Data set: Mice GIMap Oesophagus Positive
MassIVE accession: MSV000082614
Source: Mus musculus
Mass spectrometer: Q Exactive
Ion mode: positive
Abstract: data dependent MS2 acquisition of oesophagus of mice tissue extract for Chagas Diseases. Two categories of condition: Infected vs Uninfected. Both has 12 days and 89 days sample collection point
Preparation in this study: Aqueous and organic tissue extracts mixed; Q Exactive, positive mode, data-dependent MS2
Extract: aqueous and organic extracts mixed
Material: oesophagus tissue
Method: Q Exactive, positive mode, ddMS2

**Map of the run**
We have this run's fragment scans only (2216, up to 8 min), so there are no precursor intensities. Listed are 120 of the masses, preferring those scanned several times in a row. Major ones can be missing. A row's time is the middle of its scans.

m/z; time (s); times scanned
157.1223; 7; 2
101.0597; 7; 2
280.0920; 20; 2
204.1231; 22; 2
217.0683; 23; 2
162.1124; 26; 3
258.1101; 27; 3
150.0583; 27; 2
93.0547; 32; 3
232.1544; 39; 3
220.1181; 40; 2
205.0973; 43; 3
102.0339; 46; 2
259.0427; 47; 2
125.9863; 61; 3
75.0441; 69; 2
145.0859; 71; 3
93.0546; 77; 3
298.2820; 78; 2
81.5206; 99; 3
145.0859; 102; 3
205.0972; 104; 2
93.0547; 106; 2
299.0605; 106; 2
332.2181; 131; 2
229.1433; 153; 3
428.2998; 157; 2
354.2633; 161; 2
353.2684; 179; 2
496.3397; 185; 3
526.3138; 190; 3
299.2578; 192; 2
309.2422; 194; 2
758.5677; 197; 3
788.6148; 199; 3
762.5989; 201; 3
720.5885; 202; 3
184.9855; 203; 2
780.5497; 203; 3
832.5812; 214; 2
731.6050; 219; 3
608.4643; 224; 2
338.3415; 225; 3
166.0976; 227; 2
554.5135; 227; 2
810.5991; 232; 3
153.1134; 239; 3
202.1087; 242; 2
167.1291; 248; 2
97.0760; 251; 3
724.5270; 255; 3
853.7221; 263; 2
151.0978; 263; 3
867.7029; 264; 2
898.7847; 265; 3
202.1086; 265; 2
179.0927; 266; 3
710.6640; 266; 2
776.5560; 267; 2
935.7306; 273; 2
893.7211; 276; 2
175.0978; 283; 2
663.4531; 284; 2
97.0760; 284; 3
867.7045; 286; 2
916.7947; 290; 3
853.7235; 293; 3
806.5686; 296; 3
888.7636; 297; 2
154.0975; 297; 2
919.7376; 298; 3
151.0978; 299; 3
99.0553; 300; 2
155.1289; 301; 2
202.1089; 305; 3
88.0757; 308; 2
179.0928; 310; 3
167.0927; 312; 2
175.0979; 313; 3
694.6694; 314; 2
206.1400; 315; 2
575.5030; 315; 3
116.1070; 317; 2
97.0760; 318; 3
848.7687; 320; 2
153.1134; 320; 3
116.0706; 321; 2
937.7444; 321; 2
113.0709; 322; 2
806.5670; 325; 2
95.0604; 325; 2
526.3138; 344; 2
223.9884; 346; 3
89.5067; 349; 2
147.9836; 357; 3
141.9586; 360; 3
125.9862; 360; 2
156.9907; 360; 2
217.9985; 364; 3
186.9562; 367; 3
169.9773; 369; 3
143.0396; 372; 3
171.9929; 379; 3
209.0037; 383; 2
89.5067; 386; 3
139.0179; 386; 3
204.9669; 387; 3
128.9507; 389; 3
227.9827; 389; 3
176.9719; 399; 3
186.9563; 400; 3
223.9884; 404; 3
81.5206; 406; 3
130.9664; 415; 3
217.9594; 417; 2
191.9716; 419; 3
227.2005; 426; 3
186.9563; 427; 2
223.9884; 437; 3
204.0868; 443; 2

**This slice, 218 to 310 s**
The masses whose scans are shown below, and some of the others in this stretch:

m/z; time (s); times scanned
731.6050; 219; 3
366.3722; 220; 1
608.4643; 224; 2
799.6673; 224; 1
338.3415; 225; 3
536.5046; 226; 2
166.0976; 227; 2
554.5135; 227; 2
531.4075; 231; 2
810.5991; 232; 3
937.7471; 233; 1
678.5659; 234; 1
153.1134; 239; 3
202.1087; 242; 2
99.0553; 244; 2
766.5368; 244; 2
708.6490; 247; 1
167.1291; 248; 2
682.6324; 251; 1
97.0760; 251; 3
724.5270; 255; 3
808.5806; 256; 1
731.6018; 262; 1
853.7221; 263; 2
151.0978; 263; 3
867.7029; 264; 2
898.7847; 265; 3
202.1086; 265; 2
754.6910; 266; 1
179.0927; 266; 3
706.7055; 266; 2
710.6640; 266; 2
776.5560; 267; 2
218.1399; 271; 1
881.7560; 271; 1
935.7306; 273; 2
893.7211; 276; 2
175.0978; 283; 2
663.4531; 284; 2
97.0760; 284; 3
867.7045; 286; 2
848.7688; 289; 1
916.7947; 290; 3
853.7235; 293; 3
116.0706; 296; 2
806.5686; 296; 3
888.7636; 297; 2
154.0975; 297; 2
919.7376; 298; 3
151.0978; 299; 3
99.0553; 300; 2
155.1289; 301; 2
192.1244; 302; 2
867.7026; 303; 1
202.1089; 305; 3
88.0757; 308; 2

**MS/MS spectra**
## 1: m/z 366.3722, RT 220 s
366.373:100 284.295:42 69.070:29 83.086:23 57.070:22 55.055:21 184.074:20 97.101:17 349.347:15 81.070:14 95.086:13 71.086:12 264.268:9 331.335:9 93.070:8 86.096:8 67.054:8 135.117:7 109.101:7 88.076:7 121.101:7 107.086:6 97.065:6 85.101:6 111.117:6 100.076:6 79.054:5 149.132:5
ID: Fragments: 284.295 C18H38NO+, 83.086 C6H11+, 69.070 C5H9+. Level 4: C24H47NO | [M+H]+.

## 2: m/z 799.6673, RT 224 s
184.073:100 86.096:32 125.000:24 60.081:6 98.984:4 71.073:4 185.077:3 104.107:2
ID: Assigned product ions: 184.073 C5H15NO4P+, 86.096 C5H12N+. [M+H]+ of SM 41:2;O2, C46H91N2O6P (rule-based lipid annotation).

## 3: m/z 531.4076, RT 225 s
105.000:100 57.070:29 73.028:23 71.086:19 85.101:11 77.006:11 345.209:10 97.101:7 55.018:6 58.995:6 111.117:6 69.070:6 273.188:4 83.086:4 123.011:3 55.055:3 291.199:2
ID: Assigned ions: 105.000 C3H5O2S+, 73.028 C3H5O2+. Level 3: C30H58O5S | [M+H]+ | CCCCCCCCCCCCOC(=O)CCSCCC(=O)OCCCCCCC(O)CCCCC or isomer The spectrum does not place double bonds or branches. Class: Carboxylic acids and derivatives.

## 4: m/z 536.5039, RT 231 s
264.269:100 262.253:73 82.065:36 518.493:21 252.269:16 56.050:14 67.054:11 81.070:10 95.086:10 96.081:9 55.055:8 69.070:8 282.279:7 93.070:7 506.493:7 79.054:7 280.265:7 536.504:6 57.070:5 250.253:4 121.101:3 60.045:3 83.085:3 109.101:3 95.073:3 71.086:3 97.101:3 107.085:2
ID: Peaks explained: 518.493 C34H64NO2+, 264.269 C18H34N+, 262.253 C18H32N+, 252.269 C17H34N+, 82.065 C5H8N+, 56.050 C3H6N+. ceramide; Cer 34:2;O2; C34H65NO3; [M+H]+. Sum composition; the individual chains are not resolved.

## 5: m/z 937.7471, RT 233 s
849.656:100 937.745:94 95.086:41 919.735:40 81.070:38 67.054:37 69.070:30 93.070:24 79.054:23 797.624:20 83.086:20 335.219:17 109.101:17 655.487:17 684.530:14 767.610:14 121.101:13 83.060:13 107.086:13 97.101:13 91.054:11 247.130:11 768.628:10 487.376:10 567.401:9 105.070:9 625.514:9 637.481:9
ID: Neutral losses: H2O to 919.735. Fragments: 919.735 C57H100NaO7+, 849.656 C52H90NaO7+, 95.086 C7H11+. Ion formula probably C57H102NaO8+.

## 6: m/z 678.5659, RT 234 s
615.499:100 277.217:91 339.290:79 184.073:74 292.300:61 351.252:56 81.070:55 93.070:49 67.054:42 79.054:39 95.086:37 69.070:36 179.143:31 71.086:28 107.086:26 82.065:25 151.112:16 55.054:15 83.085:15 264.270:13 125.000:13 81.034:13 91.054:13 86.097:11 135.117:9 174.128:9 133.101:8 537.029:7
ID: Peaks explained: 615.499 C39H67O5+, 339.290 C21H39O3+, 277.217 C18H29O2+. Level 4: C41H76NO6+.

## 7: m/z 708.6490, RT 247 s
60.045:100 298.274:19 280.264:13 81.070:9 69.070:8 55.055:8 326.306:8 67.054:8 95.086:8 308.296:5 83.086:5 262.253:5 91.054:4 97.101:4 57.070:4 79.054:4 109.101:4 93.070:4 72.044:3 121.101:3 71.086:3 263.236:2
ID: Assigned ions: 298.274 C18H36NO2+, 280.264 C18H34NO+, 60.045 C2H6NO+. Ion formula probably C44H86NO5+.

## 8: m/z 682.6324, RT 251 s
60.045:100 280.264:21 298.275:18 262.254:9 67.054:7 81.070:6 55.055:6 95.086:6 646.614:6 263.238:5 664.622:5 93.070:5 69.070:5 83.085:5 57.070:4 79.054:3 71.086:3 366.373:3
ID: Fragments: 298.275 C18H36NO2+, 280.264 C18H34NO+, 60.045 C2H6NO+. The ion is C42H84NO5+. Class: Sphingolipids.

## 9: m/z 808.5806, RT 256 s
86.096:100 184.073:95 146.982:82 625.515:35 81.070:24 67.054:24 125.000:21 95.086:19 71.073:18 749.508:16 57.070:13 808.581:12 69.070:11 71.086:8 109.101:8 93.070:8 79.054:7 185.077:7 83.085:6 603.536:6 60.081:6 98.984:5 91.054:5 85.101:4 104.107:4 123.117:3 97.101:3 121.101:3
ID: Assigned ions: 749.508 C41H75NaO8P+, 146.982 C2H5NaO4P+, 95.086 C7H11+, 86.096 C5H12N+, 81.070 C6H9+, 67.054 C5H7+. Ion formula probably C44H84NNaO8P+. Class: Glycerophospholipids.

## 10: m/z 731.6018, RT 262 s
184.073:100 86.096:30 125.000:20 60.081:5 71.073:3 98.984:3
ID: Fragment formulas: 184.073 C5H15NO4P+, 125.000 C2H6O4P+, 86.096 C5H12N+, 60.081 C3H10N+. The ion is C41H84N2O6P+.

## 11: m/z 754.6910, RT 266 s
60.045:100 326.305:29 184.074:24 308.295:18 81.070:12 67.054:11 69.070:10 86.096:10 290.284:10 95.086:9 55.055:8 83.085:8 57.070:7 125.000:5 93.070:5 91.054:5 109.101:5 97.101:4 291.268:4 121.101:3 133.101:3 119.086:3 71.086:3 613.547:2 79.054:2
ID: Assigned product ions: 326.305 C20H40NO2+, 308.295 C20H38NO+, 81.070 C6H9+, 67.054 C5H7+. Precursor ion composition C46H92NO6+; no structure assigned.

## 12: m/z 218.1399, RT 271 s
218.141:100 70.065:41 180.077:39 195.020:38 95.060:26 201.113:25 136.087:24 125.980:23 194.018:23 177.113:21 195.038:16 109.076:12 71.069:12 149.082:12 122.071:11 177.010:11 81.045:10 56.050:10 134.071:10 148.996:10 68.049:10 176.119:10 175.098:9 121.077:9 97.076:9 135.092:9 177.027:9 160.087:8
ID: The ion is C11H16N5+. Another ion of the same compound would help confirm this.

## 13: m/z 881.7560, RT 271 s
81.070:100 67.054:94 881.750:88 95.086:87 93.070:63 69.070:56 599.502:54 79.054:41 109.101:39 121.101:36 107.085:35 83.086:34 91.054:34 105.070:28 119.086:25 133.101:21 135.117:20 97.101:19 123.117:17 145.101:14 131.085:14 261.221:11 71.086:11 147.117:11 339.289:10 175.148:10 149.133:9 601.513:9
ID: Peaks explained: 95.086 C7H11+, 93.070 C7H9+, 81.070 C6H9+, 79.054 C6H7+, 69.070 C5H9+, 67.054 C5H7+. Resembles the [M+H]+ spectrum of TG 54:3 (m/z 885.7906); the precursor differs by -H4. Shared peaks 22, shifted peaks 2. So [M+H]+ of C57H100O6. The formula is firmer than the structure.

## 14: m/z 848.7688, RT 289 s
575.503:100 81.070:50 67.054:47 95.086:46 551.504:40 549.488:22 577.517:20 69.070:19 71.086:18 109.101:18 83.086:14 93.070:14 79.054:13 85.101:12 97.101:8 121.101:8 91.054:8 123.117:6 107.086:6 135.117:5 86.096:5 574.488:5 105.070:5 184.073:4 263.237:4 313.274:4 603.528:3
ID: Fragment formulas: 575.503 C37H67O4+, 81.070 C6H9+, 67.054 C5H7+. Lipid: TG 50:2 (C53H98O6, [M+NH4]+).

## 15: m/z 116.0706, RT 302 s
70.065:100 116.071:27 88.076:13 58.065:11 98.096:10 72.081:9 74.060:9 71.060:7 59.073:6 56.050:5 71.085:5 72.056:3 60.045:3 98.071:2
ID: Neutral losses: CO to 88.076, CH2O2 to 70.065. Assigned product ions: 88.076 C4H10NO+, 72.081 C4H10N+, 70.065 C4H8N+, 58.065 C3H8N+. Likely Proline, O=C(O)C1CCCN1 (C5H9NO2, [M+H]+). Class: Carboxylic acids and derivatives.
Chance of each structure for C5H9NO2 [M+H]+: Proline, O=C(O)C1CCCN1 (0.80) | not listed (0.20)

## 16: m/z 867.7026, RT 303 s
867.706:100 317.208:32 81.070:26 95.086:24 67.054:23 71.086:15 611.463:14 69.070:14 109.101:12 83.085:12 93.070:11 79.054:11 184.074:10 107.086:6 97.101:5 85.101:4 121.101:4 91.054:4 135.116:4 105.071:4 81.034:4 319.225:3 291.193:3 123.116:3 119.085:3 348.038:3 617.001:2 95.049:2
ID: Fragments with one fitting formula: 95.086 C7H11+, 81.070 C6H9+, 71.086 C5H11+, 69.070 C5H9+, 67.054 C5H7+. Formula: undetermined. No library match.

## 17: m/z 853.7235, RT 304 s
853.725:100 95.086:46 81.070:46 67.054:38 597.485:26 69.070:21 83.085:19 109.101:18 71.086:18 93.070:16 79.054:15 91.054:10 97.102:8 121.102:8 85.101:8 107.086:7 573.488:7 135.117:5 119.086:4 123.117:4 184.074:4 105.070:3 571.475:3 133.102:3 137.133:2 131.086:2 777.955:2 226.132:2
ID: This mass peaks at the same time as that of scan 14, and together they fit one molecule, C53H98O6, as [M+NH4]+ there and [M+Na]+ here. That would make the ion C53H98NaO6+.

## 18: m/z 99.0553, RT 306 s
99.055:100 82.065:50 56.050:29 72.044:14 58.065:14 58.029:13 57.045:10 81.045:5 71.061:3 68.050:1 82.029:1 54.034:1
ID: Neutral losses: HCN to 72.044, C2H2O to 57.045, HNCO to 56.050. Fragments: 72.044 C3H6NO+, 56.050 C3H6N+. Likely formula C4H6N2O ([M+H]+, ion C4H7N2O+).

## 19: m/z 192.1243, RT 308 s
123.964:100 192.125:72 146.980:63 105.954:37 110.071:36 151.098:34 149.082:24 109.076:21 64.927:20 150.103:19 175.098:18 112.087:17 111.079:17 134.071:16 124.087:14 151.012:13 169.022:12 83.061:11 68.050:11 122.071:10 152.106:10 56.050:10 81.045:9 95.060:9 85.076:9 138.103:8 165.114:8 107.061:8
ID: Neutral losses: NH3 to 175.098. Fragment formulas: 151.098 C7H11N4+, 149.082 C7H9N4+, 110.071 C5H8N3+. Ion formula probably C9H14N5+.

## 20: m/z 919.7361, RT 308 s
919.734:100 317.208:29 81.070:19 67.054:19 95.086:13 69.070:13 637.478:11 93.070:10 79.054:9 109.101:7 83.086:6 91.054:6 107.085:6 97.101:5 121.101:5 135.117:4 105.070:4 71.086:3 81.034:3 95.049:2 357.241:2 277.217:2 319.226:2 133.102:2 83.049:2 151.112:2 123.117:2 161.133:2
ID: Peaks explained: 317.208 C18H30NaO3+, 81.070 C6H9+. Ion formula probably C57H100NaO7+.

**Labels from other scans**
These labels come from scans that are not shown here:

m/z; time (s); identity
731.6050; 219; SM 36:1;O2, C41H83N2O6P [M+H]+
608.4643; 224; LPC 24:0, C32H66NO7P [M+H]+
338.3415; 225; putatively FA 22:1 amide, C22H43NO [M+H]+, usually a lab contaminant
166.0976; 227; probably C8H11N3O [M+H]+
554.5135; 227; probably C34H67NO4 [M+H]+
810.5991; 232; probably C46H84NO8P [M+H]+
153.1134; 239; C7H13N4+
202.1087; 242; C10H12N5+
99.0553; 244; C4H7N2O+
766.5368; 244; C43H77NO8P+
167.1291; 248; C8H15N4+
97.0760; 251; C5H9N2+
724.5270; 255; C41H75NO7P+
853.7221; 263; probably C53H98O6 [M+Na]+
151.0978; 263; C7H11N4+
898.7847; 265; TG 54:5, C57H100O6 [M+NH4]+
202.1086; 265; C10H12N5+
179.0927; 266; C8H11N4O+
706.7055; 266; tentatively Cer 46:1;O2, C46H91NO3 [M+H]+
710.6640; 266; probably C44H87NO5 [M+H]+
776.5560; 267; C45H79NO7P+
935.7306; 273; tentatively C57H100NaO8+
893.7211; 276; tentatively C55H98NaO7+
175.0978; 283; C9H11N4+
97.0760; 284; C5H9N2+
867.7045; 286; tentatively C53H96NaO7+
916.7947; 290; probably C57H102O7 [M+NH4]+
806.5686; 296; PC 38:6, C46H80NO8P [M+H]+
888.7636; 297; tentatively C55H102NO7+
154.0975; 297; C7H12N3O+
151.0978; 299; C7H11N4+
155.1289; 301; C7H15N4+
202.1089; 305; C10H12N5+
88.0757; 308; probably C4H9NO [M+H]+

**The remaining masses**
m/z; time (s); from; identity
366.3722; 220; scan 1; probably C24H47NO [M+H]+
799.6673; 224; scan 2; SM 41:2;O2, C46H91N2O6P [M+H]+
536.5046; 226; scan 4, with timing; Cer 34:2;O2, C34H65NO3 [M+H]+, though it may just be [M+H-H2O]+ of the molecule that gives 554.5135 (C34H67NO4)
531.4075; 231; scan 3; tentatively CCCCCCCCCCCCOC(=O)CCSCCC(=O)OCCCCCCC(O)CCCCC or an isomer, C30H58O5S [M+H]+, usually a lab contaminant
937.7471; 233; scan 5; tentatively C57H102NaO8+
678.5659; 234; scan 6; C41H76NO6+
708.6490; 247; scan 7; tentatively C44H86NO5+
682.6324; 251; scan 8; C42H84NO5+
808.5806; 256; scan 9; tentatively C44H84NNaO8P+
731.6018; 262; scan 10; C41H84N2O6P+
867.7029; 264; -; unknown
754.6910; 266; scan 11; C46H92NO6+
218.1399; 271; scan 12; probably C11H16N5+
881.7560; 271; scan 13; probably C57H100O6 [M+H]+
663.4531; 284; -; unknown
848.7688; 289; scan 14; TG 50:2, C53H98O6 [M+NH4]+
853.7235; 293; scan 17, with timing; probably [M+Na]+ of the molecule that gives 848.7688 (TG 50:2)
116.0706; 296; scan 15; likely Proline, C5H9NO2 [M+H]+
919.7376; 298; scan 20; tentatively C57H100NaO7+
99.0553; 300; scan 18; probably C4H6N2O [M+H]+
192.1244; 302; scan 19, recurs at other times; tentatively C9H14N5+ (perhaps background, or a peak's tail)
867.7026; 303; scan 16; unknown

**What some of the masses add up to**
- At 289 s, 2 masses probably come from one molecule, TG 50:2 (C53H98O6): 848.7688 [M+NH4]+ and 853.7235 [M+Na]+.